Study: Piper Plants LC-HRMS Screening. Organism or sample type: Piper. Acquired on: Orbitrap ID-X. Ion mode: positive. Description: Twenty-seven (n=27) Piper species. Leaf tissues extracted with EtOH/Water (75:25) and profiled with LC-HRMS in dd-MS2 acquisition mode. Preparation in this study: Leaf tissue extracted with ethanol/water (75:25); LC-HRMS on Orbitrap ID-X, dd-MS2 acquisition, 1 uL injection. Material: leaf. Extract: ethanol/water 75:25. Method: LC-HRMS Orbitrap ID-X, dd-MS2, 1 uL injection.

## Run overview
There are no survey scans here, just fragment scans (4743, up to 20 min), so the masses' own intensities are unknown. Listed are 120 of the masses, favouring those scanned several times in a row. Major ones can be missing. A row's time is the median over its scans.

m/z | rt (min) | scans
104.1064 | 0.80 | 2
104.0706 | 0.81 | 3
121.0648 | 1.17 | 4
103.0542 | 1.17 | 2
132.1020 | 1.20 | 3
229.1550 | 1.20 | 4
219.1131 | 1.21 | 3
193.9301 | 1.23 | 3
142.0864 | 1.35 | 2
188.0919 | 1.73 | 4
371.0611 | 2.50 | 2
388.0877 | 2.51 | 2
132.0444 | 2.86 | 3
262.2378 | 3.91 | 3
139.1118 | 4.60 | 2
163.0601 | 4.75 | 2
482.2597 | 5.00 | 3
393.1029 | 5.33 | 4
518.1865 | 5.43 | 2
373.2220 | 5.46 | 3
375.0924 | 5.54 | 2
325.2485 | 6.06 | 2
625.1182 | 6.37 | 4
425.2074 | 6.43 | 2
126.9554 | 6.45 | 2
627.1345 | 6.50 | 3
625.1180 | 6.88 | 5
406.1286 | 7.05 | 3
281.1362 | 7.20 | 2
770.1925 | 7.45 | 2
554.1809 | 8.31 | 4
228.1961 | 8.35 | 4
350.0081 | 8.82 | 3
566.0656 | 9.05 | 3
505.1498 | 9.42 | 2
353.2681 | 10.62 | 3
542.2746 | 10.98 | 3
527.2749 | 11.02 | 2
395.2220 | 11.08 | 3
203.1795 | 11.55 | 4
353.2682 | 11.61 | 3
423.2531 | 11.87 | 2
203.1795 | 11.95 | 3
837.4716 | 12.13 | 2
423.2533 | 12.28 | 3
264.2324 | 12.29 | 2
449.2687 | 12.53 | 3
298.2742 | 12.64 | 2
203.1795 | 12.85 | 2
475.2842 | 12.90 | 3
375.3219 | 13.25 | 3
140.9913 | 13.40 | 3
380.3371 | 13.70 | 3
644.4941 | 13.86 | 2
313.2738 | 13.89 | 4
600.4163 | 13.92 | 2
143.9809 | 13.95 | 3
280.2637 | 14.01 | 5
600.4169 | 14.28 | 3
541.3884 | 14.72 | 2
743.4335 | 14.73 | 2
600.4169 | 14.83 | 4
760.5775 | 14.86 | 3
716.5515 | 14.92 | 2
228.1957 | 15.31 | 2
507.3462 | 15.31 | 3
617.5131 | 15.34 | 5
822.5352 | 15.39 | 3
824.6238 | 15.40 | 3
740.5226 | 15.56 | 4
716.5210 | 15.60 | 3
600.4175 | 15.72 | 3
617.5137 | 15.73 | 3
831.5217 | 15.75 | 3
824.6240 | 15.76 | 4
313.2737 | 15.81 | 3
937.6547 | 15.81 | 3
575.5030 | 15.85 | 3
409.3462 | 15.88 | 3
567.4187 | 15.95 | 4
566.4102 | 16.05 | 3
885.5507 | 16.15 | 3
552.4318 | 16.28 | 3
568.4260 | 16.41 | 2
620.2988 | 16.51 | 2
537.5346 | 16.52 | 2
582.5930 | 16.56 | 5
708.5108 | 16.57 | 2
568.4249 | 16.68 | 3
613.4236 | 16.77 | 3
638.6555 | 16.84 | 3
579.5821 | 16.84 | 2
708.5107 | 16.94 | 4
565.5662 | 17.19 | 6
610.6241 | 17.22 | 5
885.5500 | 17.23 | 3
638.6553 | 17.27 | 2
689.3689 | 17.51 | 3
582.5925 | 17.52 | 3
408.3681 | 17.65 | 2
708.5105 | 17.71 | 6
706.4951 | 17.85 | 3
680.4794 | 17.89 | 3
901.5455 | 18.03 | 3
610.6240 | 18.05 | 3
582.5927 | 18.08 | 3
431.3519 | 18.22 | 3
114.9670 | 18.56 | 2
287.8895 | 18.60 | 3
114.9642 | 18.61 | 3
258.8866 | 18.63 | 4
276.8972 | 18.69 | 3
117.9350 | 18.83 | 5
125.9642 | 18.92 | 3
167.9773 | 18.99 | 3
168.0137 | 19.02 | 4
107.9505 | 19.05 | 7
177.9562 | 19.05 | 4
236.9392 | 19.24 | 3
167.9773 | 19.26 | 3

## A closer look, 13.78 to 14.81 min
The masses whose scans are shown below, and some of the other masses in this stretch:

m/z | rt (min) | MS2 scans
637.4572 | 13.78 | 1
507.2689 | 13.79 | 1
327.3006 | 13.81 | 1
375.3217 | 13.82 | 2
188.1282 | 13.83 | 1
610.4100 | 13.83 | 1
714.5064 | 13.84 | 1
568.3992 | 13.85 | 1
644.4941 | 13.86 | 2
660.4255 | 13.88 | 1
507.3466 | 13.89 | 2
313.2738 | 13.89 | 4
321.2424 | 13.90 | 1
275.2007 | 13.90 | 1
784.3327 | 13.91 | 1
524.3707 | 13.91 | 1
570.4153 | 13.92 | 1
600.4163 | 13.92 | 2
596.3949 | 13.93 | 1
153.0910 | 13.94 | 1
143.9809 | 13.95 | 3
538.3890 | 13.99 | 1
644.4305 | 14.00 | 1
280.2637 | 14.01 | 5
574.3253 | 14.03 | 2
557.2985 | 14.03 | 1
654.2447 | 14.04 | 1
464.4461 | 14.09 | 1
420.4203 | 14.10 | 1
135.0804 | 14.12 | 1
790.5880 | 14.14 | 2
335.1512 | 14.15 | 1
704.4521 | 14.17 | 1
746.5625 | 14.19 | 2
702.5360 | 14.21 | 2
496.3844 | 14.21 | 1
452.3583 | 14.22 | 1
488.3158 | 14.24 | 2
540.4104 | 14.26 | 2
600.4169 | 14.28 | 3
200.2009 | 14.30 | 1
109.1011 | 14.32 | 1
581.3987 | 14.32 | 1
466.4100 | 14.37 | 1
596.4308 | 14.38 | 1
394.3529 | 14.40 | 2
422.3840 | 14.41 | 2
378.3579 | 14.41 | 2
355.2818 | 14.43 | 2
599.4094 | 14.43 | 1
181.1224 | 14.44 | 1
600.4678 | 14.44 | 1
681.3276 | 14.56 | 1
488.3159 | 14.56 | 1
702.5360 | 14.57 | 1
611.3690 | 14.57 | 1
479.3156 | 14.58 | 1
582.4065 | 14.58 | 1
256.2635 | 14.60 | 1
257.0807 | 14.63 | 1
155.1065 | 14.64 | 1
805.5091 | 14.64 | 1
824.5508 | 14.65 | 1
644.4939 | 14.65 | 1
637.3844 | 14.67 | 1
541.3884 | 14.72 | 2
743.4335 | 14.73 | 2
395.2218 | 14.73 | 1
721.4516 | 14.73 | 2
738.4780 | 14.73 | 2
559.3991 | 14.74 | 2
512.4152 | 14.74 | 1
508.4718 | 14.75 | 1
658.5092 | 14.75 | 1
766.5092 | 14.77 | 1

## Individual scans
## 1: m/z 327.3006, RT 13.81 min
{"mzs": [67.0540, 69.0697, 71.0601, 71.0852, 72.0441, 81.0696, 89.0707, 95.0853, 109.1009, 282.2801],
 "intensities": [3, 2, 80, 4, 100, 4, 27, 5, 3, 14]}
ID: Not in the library, but it fragments like Ornithine-C16:0 (CCCCCCCCCCCCCCCC(=O)NC(CCCN)C(=O)O) offset by -44.0262 = -C2H4O. Formula C19H38N2O2, [M+H]+. The scaffold is a hypothesis.
Peak assignments: m/z 71.0601 C3H7N2+; m/z 72.0441 C3H6NO+; m/z 81.0696 C6H9+; m/z 89.0707 C3H9N2O+; m/z 95.0853 C7H11+; m/z 109.1009 C8H13+

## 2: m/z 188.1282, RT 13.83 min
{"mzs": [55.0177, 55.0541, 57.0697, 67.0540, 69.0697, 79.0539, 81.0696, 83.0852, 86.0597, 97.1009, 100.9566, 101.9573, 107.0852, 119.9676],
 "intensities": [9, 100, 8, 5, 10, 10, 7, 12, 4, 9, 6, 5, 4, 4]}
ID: Composition C9H18NO3+; not identified further. Confidence 1.00.
Peak assignments: m/z 55.0177 C3H3O+; m/z 55.0541 C4H7+; m/z 57.0697 C4H9+; m/z 67.0540 C5H7+; m/z 69.0697 C5H9+; m/z 79.0539 C6H7+; m/z 81.0696 C6H9+; m/z 83.0852 C6H11+; m/z 97.1009 C7H13+; m/z 107.0852 C8H11+

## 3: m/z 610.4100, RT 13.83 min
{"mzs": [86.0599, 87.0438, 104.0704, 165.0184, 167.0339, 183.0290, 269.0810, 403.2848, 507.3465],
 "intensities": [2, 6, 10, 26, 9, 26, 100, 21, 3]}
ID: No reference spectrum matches. Ranked ion formulas (unconfirmed): C37H56NO6+ 0.76. Assuming C37H56NO6+: fragments: 403.2848 C25H39O4+, 269.0810 C16H13O4+, 183.0290 C8H7O5+, 167.0339 C8H7O4+, 165.0184 C8H5O4+, 104.0704 C4H10NO2+, 87.0438 C4H7O2+.

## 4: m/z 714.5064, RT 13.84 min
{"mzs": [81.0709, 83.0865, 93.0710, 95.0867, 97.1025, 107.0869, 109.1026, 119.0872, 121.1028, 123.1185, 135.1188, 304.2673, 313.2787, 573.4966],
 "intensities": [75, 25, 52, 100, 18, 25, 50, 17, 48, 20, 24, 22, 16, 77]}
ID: Ion formula probably C39H73NO8P+.

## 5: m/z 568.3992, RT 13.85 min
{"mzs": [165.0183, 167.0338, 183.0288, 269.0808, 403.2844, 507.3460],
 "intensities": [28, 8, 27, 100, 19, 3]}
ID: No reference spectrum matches. Ranked ion formulas (unconfirmed): C35H54NO5+ 0.87; C28H59NO8P+ 0.12. Assuming C35H54NO5+: peaks explained: 403.2844 C25H39O4+, 269.0808 C16H13O4+, 183.0288 C8H7O5+, 167.0338 C8H7O4+, 165.0183 C8H5O4+.

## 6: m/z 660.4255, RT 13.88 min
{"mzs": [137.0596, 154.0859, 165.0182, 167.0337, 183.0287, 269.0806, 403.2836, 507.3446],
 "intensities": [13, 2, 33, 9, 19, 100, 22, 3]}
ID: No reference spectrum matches. Ranked ion formulas (unconfirmed): C41H58NO6+ 0.64. Assuming C41H58NO6+: fragment formulas: 403.2836 C25H39O4+, 269.0806 C16H13O4+, 183.0287 C8H7O5+, 167.0337 C8H7O4+, 165.0182 C8H5O4+, 137.0596 C8H9O2+.

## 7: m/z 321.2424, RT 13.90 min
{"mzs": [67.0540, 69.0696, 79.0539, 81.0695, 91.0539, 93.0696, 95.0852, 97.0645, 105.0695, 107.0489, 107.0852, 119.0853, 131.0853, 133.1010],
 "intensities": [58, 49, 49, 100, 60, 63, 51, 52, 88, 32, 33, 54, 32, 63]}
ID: Likely formula C20H32O3 ([M+H]+, ion C20H33O3+). Confidence 0.77.
Peak assignments: m/z 67.0540 C5H7+; m/z 69.0696 C5H9+; m/z 79.0539 C6H7+; m/z 81.0695 C6H9+; m/z 91.0539 C7H7+; m/z 93.0696 C7H9+; m/z 95.0852 C7H11+; m/z 97.0645 C6H9O+; m/z 105.0695 C8H9+; m/z 107.0489 C7H7O+; m/z 107.0852 C8H11+; m/z 119.0853 C9H11+; m/z 131.0853 C10H11+; m/z 133.1010 C10H13+

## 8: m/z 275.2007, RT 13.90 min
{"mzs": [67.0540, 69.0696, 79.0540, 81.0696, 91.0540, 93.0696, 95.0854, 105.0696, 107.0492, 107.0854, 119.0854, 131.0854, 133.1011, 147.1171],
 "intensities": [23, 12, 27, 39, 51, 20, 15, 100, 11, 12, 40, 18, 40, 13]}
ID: Composition C18H27O2+; not identified further. Confidence 1.00. Likely class: Fatty Acyls.
Peak assignments: m/z 67.0540 C5H7+; m/z 69.0696 C5H9+; m/z 79.0540 C6H7+; m/z 81.0696 C6H9+; m/z 91.0540 C7H7+; m/z 93.0696 C7H9+; m/z 95.0854 C7H11+; m/z 105.0696 C8H9+; m/z 107.0492 C7H7O+; m/z 107.0854 C8H11+; m/z 119.0854 C9H11+; m/z 131.0854 C10H11+; m/z 133.1011 C10H13+; m/z 147.1171 C11H15+

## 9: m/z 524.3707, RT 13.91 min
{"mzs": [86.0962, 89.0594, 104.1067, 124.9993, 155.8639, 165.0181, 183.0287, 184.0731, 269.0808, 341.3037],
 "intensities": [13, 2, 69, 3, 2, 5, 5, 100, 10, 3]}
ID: lysophosphatidylcholine; LPC 18:0; C26H54NO7P; [M+H]+.
Peak assignments: m/z 86.0962 C5H12N+; m/z 104.1067 C5H14NO+; m/z 165.0181 C8H5O4+; m/z 184.0731 C5H15NO4P+

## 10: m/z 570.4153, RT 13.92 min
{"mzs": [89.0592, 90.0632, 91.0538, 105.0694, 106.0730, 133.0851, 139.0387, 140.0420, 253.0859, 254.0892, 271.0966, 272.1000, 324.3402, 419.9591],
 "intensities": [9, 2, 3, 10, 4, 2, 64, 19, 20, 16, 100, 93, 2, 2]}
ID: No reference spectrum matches. No formula scored well. By mass alone: 139.0387 C7H7O3+, 105.0694 C8H9+, 89.0592 C4H9O2+.

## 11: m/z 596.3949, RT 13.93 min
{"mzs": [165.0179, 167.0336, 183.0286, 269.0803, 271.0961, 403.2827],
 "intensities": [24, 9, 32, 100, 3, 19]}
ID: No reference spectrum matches. Ranked ion formulas (unconfirmed): C36H54NO6+ 0.83. Assuming C36H54NO6+: assigned product ions: 403.2827 C25H39O4+, 269.0803 C16H13O4+, 183.0286 C8H7O5+, 167.0336 C8H7O4+, 165.0179 C8H5O4+.

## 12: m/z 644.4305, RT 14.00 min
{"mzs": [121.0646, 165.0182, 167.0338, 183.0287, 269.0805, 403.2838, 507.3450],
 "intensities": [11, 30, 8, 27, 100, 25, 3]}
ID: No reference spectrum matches. Ranked ion formulas (unconfirmed): C41H58NO5+ 0.63. Assuming C41H58NO5+: assigned product ions: 403.2838 C25H39O4+, 269.0805 C16H13O4+, 183.0287 C8H7O5+, 167.0338 C8H7O4+, 165.0182 C8H5O4+, 121.0646 C8H9O+.

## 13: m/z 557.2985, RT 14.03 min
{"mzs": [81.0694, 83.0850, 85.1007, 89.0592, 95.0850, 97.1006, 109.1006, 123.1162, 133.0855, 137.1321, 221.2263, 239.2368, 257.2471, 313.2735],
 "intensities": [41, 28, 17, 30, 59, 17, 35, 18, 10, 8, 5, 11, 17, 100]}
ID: Likely formula C25H48O11S ([M+H]+, ion C25H49O11S+). Confidence 0.93.
Peak assignments: m/z 81.0694 C6H9+; m/z 83.0850 C6H11+; m/z 85.1007 C6H13+; m/z 89.0592 C4H9O2+; m/z 95.0850 C7H11+; m/z 97.1006 C7H13+; m/z 109.1006 C8H13+; m/z 123.1162 C9H15+; m/z 133.0855 C6H13O3+; m/z 137.1321 C10H17+; m/z 221.2263 C16H29+; m/z 239.2368 C16H31O+; m/z 257.2471 C16H33O2+; m/z 313.2735 C19H37O3+

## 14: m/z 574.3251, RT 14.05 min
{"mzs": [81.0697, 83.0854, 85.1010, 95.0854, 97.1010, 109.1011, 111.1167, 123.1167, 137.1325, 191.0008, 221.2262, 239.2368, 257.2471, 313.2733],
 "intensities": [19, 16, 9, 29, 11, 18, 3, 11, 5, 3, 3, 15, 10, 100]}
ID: Appears at about the same time as scan 13, and the two masses fit one molecule, C25H48O11S, as [M+H]+ there and [M+NH4]+ here. Tentatively the lipid SQMG 16:0 (C25H48O11S, [M+NH4]+). Confidence 0.59.
Peak assignments: m/z 81.0697 C6H9+; m/z 83.0854 C6H11+; m/z 85.1010 C6H13+; m/z 95.0854 C7H11+; m/z 97.1010 C7H13+; m/z 109.1011 C8H13+; m/z 123.1167 C9H15+; m/z 137.1325 C10H17+; m/z 239.2368 C16H31O+; m/z 257.2471 C16H33O2+; m/z 313.2733 C19H37O3+

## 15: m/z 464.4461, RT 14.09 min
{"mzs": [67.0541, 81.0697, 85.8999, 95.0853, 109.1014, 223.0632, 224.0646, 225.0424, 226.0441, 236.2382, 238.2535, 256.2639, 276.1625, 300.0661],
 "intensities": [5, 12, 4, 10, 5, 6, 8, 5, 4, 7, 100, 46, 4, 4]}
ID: Composition C30H58NO2+; not identified further.

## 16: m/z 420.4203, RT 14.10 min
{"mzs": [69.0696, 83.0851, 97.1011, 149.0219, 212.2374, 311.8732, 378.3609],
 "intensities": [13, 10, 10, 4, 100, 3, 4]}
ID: Likely formula C28H53NO ([M+H]+, ion C28H54NO+). Confidence 0.74.
Peak assignments: m/z 69.0696 C5H9+; m/z 83.0851 C6H11+; m/z 97.1011 C7H13+; m/z 212.2374 C14H30N+

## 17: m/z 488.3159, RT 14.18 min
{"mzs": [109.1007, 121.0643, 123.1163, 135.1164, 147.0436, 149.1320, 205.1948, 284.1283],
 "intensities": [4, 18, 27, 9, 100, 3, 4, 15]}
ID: Likely formula C32H41NO3 ([M+H]+, ion C32H42NO3+). Confidence 0.99.
Peak assignments: m/z 121.0643 C8H9O+; m/z 123.1163 C9H15+; m/z 135.1164 C10H15+; m/z 147.0436 C9H7O2+; m/z 284.1283 C17H18NO3+
Ranked candidates for C32H41NO3 [M+H]+: CC(C)=CCCC(C)=CCCC(C)=CCOc1ccc(CCNC(=O)C=Cc2ccc(O)cc2)cc1 (in silico) 13%; CC(C)=CCCC(C)=CCCC(C)=CCOc1ccc(C=CC(=O)NCCc2ccc(O)cc2)cc1 (in silico) 4%; none of these 83%

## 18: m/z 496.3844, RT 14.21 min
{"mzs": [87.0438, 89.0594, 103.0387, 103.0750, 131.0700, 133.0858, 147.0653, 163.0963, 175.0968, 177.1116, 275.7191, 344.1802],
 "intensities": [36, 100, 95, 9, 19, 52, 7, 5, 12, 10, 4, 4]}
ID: Likely formula C25H50O8 ([M+NH4]+, ion C25H54NO8+). Confidence 0.97.
Peak assignments: m/z 87.0438 C4H7O2+; m/z 89.0594 C4H9O2+; m/z 103.0387 C4H7O3+; m/z 103.0750 C5H11O2+; m/z 131.0700 C6H11O3+; m/z 133.0858 C6H13O3+; m/z 147.0653 C6H11O4+; m/z 163.0963 C7H15O4+; m/z 175.0968 C8H15O4+; m/z 177.1116 C8H17O4+
Ranked candidates for C25H50O8 [M+NH4]+: CCCCCCCCCCCCCOCCOCCOCCOCCOCCOCC(=O)O 7%; CCCCCCCCCCCCCOC(=O)COCCOCCOCCOCCOCCO (in silico) 3%; none of these 90%

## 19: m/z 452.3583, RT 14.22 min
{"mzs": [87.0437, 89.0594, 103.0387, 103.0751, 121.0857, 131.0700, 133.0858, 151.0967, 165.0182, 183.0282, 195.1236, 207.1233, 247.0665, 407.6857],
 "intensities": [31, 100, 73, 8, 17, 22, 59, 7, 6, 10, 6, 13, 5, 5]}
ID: Likely formula C23H46O7 ([M+NH4]+, ion C23H50NO7+). Confidence 0.92.
Peak assignments: m/z 87.0437 C4H7O2+; m/z 89.0594 C4H9O2+; m/z 103.0387 C4H7O3+; m/z 103.0751 C5H11O2+; m/z 121.0857 C5H13O3+; m/z 131.0700 C6H11O3+; m/z 133.0858 C6H13O3+; m/z 151.0967 C6H15O4+; m/z 207.1233 C9H19O5+
Ranked candidates for C23H46O7 [M+NH4]+: C=CCCCCCCCCCOCCOCCOCCOCCOCCOCCO 11%; CCCCCCCCCCCCC(=O)OCCOCCOCCOCCOCCO (in silico) 5%; none of these 84%

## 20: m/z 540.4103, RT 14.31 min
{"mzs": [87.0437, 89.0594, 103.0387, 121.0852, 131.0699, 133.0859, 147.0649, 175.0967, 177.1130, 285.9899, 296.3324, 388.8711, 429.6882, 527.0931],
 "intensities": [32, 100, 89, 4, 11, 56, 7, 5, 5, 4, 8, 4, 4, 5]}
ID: Likely formula C27H54O9 ([M+NH4]+, ion C27H58NO9+). Confidence 0.93.
Peak assignments: m/z 87.0437 C4H7O2+; m/z 89.0594 C4H9O2+; m/z 103.0387 C4H7O3+; m/z 121.0852 C5H13O3+; m/z 131.0699 C6H11O3+; m/z 133.0859 C6H13O3+; m/z 147.0649 C6H11O4+; m/z 175.0967 C8H15O4+
Ranked candidates for C27H54O9 [M+NH4]+: CCCCCCCCCCCCCOCCOCCOCCOCCOCCOCCOCC(=O)O 27%; CCCCCCCCCCCCCOC(=O)COCCOCCOCCOCCOCCOCCO (in silico) 3%; none of these 70%

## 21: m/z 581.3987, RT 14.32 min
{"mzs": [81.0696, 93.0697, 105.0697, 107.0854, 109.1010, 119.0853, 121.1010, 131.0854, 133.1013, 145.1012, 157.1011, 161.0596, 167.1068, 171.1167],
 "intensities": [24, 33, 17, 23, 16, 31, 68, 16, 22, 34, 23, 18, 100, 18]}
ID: Ion formula probably C40H53O3+. Confidence 0.78.
Peak assignments: m/z 81.0696 C6H9+; m/z 93.0697 C7H9+; m/z 105.0697 C8H9+; m/z 107.0854 C8H11+; m/z 109.1010 C8H13+; m/z 119.0853 C9H11+; m/z 121.1010 C9H13+; m/z 131.0854 C10H11+; m/z 133.1013 C10H13+; m/z 145.1012 C11H13+; m/z 157.1011 C12H13+; m/z 161.0596 C10H9O2+; m/z 167.1068 C10H15O2+; m/z 171.1167 C13H15+

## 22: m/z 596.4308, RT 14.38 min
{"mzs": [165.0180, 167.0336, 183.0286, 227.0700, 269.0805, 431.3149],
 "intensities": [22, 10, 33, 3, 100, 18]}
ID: Level 4: C37H58NO5+.
Peak assignments: m/z 165.0180 C8H5O4+; m/z 167.0336 C8H7O4+; m/z 183.0286 C8H7O5+; m/z 269.0805 C16H13O4+; m/z 431.3149 C27H43O4+

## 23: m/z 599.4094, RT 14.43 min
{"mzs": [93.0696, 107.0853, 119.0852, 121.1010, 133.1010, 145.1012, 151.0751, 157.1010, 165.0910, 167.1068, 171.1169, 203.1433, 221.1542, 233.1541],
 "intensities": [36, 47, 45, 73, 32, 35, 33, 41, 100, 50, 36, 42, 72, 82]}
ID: Ion formula probably C40H55O4+. Confidence 0.79.
Peak assignments: m/z 93.0696 C7H9+; m/z 107.0853 C8H11+; m/z 119.0852 C9H11+; m/z 121.1010 C9H13+; m/z 133.1010 C10H13+; m/z 145.1012 C11H13+; m/z 151.0751 C9H11O2+; m/z 157.1010 C12H13+; m/z 165.0910 C10H13O2+; m/z 167.1068 C10H15O2+; m/z 171.1169 C13H15+; m/z 203.1433 C14H19O+; m/z 221.1542 C14H21O2+; m/z 233.1541 C15H21O2+

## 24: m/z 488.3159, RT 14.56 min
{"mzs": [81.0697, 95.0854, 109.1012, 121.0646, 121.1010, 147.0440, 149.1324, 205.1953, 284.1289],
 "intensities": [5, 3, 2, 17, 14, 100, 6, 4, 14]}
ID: Composition C32H42NO3+; not identified further. Confidence 0.99.
Peak assignments: m/z 81.0697 C6H9+; m/z 121.0646 C8H9O+; m/z 121.1010 C9H13+; m/z 147.0440 C9H7O2+; m/z 149.1324 C11H17+; m/z 205.1953 C15H25+

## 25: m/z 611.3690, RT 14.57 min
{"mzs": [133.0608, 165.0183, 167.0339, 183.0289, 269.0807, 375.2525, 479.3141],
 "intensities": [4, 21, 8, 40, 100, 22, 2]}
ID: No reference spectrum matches. Ranked ion formulas (unconfirmed): C35H51N2O7+ 0.44.

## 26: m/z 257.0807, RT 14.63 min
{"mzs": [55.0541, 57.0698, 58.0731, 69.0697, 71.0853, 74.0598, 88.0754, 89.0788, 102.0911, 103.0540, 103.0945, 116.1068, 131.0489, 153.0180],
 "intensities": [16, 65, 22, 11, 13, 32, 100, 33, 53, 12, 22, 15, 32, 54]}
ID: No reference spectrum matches. No formula scored well. By mass alone: 116.1068 C6H14NO+, 103.0540 C8H7+, 102.0911 C5H12NO+, 88.0754 C4H10NO+, 74.0598 C3H8NO+, 71.0853 C5H11+, 69.0697 C5H9+, 57.0698 C4H9+, 55.0541 C4H7+.

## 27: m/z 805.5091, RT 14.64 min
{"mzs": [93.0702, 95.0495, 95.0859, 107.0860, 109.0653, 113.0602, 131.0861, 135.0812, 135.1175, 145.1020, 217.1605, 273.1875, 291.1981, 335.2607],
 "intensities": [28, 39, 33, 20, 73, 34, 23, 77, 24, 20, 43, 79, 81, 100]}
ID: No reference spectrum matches. No formula scored well. By mass alone: 113.0602 C6H9O2+, 109.0653 C7H9O+, 107.0860 C8H11+, 95.0859 C7H11+, 95.0495 C6H7O+, 93.0702 C7H9+.

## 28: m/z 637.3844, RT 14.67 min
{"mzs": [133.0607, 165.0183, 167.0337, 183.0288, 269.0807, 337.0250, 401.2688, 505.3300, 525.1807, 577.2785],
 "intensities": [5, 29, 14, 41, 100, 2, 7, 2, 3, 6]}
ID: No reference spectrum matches. Ranked ion formulas (unconfirmed): C37H53N2O7+ 0.29.

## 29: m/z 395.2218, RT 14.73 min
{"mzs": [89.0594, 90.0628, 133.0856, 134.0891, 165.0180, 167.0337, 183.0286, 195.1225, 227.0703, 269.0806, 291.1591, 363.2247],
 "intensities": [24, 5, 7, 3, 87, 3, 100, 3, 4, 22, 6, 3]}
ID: Likely formula C25H30O4 ([M+H]+, ion C25H31O4+). Confidence 0.87. Likely class: Flavonoids.
Peak assignments: m/z 165.0180 C8H5O4+; m/z 269.0806 C16H13O4+; m/z 291.1591 C17H23O4+

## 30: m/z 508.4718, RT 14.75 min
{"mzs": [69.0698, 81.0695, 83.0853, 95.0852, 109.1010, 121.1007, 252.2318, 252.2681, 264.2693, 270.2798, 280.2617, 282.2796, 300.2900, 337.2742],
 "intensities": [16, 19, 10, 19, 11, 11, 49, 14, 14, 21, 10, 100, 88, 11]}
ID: Ion formula probably C32H62NO3+. Confidence 0.62.
Peak assignments: m/z 69.0698 C5H9+; m/z 81.0695 C6H9+; m/z 83.0853 C6H11+; m/z 95.0852 C7H11+; m/z 109.1010 C8H13+; m/z 121.1007 C9H13+; m/z 252.2318 C16H30NO+; m/z 252.2681 C17H34N+; m/z 270.2798 C17H36NO+; m/z 282.2796 C18H36NO+; m/z 300.2900 C18H38NO2+; m/z 337.2742 C21H37O3+

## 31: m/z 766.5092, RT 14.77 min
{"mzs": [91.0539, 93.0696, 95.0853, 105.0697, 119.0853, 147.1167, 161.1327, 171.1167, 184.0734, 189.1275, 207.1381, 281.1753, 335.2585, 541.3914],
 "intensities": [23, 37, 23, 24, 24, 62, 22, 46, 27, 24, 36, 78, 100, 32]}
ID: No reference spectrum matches. No formula scored well. By mass alone: 171.1167 C13H15+, 161.1327 C12H17+, 147.1167 C11H15+, 119.0853 C9H11+, 105.0697 C8H9+, 95.0853 C7H11+, 93.0696 C7H9+, 91.0539 C7H7+. Often a marker: 91.0539 (benzyl or tropylium); isomers are possible.

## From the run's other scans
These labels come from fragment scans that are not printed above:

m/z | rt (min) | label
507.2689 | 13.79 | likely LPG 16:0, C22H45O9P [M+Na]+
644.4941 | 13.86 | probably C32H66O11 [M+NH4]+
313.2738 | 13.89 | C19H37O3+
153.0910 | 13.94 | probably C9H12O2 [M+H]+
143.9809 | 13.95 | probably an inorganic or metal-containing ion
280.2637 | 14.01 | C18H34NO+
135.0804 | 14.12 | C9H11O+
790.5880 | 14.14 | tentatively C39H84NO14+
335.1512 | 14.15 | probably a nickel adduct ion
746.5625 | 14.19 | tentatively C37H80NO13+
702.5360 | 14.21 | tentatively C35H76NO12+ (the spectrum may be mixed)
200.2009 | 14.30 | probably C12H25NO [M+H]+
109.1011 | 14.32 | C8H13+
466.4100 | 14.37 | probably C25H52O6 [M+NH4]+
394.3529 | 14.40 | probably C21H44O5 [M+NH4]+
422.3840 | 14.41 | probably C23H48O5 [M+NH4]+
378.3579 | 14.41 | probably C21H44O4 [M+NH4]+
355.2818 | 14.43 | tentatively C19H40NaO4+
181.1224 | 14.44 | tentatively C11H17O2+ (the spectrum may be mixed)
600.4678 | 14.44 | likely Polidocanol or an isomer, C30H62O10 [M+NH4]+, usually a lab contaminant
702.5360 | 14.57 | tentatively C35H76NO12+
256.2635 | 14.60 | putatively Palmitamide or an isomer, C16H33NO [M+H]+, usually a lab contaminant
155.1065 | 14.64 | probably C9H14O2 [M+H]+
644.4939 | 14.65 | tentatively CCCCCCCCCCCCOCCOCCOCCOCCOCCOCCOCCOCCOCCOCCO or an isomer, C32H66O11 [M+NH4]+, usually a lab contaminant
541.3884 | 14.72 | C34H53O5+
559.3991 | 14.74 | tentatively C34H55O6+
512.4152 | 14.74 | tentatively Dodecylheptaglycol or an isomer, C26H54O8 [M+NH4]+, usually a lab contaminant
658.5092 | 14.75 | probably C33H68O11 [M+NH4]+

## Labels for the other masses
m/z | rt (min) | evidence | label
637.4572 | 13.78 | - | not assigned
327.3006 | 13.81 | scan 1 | probably C19H38N2O2 [M+H]+
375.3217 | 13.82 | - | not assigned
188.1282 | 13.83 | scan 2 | C9H18NO3+
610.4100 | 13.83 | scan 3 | not assigned
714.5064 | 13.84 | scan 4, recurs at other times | tentatively C39H73NO8P+ (perhaps background, or a peak's tail)
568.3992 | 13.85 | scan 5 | not assigned
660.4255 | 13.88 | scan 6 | not assigned
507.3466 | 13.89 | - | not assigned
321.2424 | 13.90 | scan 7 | probably C20H32O3 [M+H]+
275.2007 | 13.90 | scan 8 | C18H27O2+
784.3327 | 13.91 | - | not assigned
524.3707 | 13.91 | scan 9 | LPC 18:0, C26H54NO7P [M+H]+
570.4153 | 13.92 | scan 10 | not assigned
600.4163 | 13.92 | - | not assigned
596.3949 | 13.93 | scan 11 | not assigned
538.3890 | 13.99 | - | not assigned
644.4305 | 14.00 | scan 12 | not assigned
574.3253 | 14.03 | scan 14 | tentatively SQMG 16:0, C25H48O11S [M+NH4]+
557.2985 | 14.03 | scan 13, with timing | probably [M+H]+ of the molecule that gives 574.3253 (tentatively SQMG 16:0)
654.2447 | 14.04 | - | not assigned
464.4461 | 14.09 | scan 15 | probably C30H58NO2+
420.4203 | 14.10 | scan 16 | probably C28H53NO [M+H]+
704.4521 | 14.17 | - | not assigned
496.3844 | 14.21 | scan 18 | probably C25H50O8 [M+NH4]+
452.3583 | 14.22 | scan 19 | probably C23H46O7 [M+NH4]+
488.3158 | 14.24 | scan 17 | probably C32H41NO3 [M+H]+
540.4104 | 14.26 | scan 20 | probably C27H54O9 [M+NH4]+
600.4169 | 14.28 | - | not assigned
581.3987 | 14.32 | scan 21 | tentatively C40H53O3+
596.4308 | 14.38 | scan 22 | C37H58NO5+
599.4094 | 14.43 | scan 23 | tentatively C40H55O4+
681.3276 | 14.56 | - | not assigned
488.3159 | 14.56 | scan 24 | C32H42NO3+
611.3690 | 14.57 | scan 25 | not assigned
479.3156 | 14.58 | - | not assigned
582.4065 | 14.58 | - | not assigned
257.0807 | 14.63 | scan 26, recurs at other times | not assigned (perhaps background, or a peak's tail)
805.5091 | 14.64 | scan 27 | not assigned
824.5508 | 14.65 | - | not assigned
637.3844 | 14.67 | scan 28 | not assigned
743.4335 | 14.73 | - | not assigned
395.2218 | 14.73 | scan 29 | probably C25H30O4 [M+H]+
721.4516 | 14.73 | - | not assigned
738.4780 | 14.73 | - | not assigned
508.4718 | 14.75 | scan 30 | tentatively C32H62NO3+
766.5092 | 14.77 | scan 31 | not assigned

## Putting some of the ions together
- At 14.03 min, 2 masses probably come from one molecule, tentatively SQMG 16:0 (C25H48O11S): 574.3253 [M+NH4]+ and 557.2985 [M+H]+.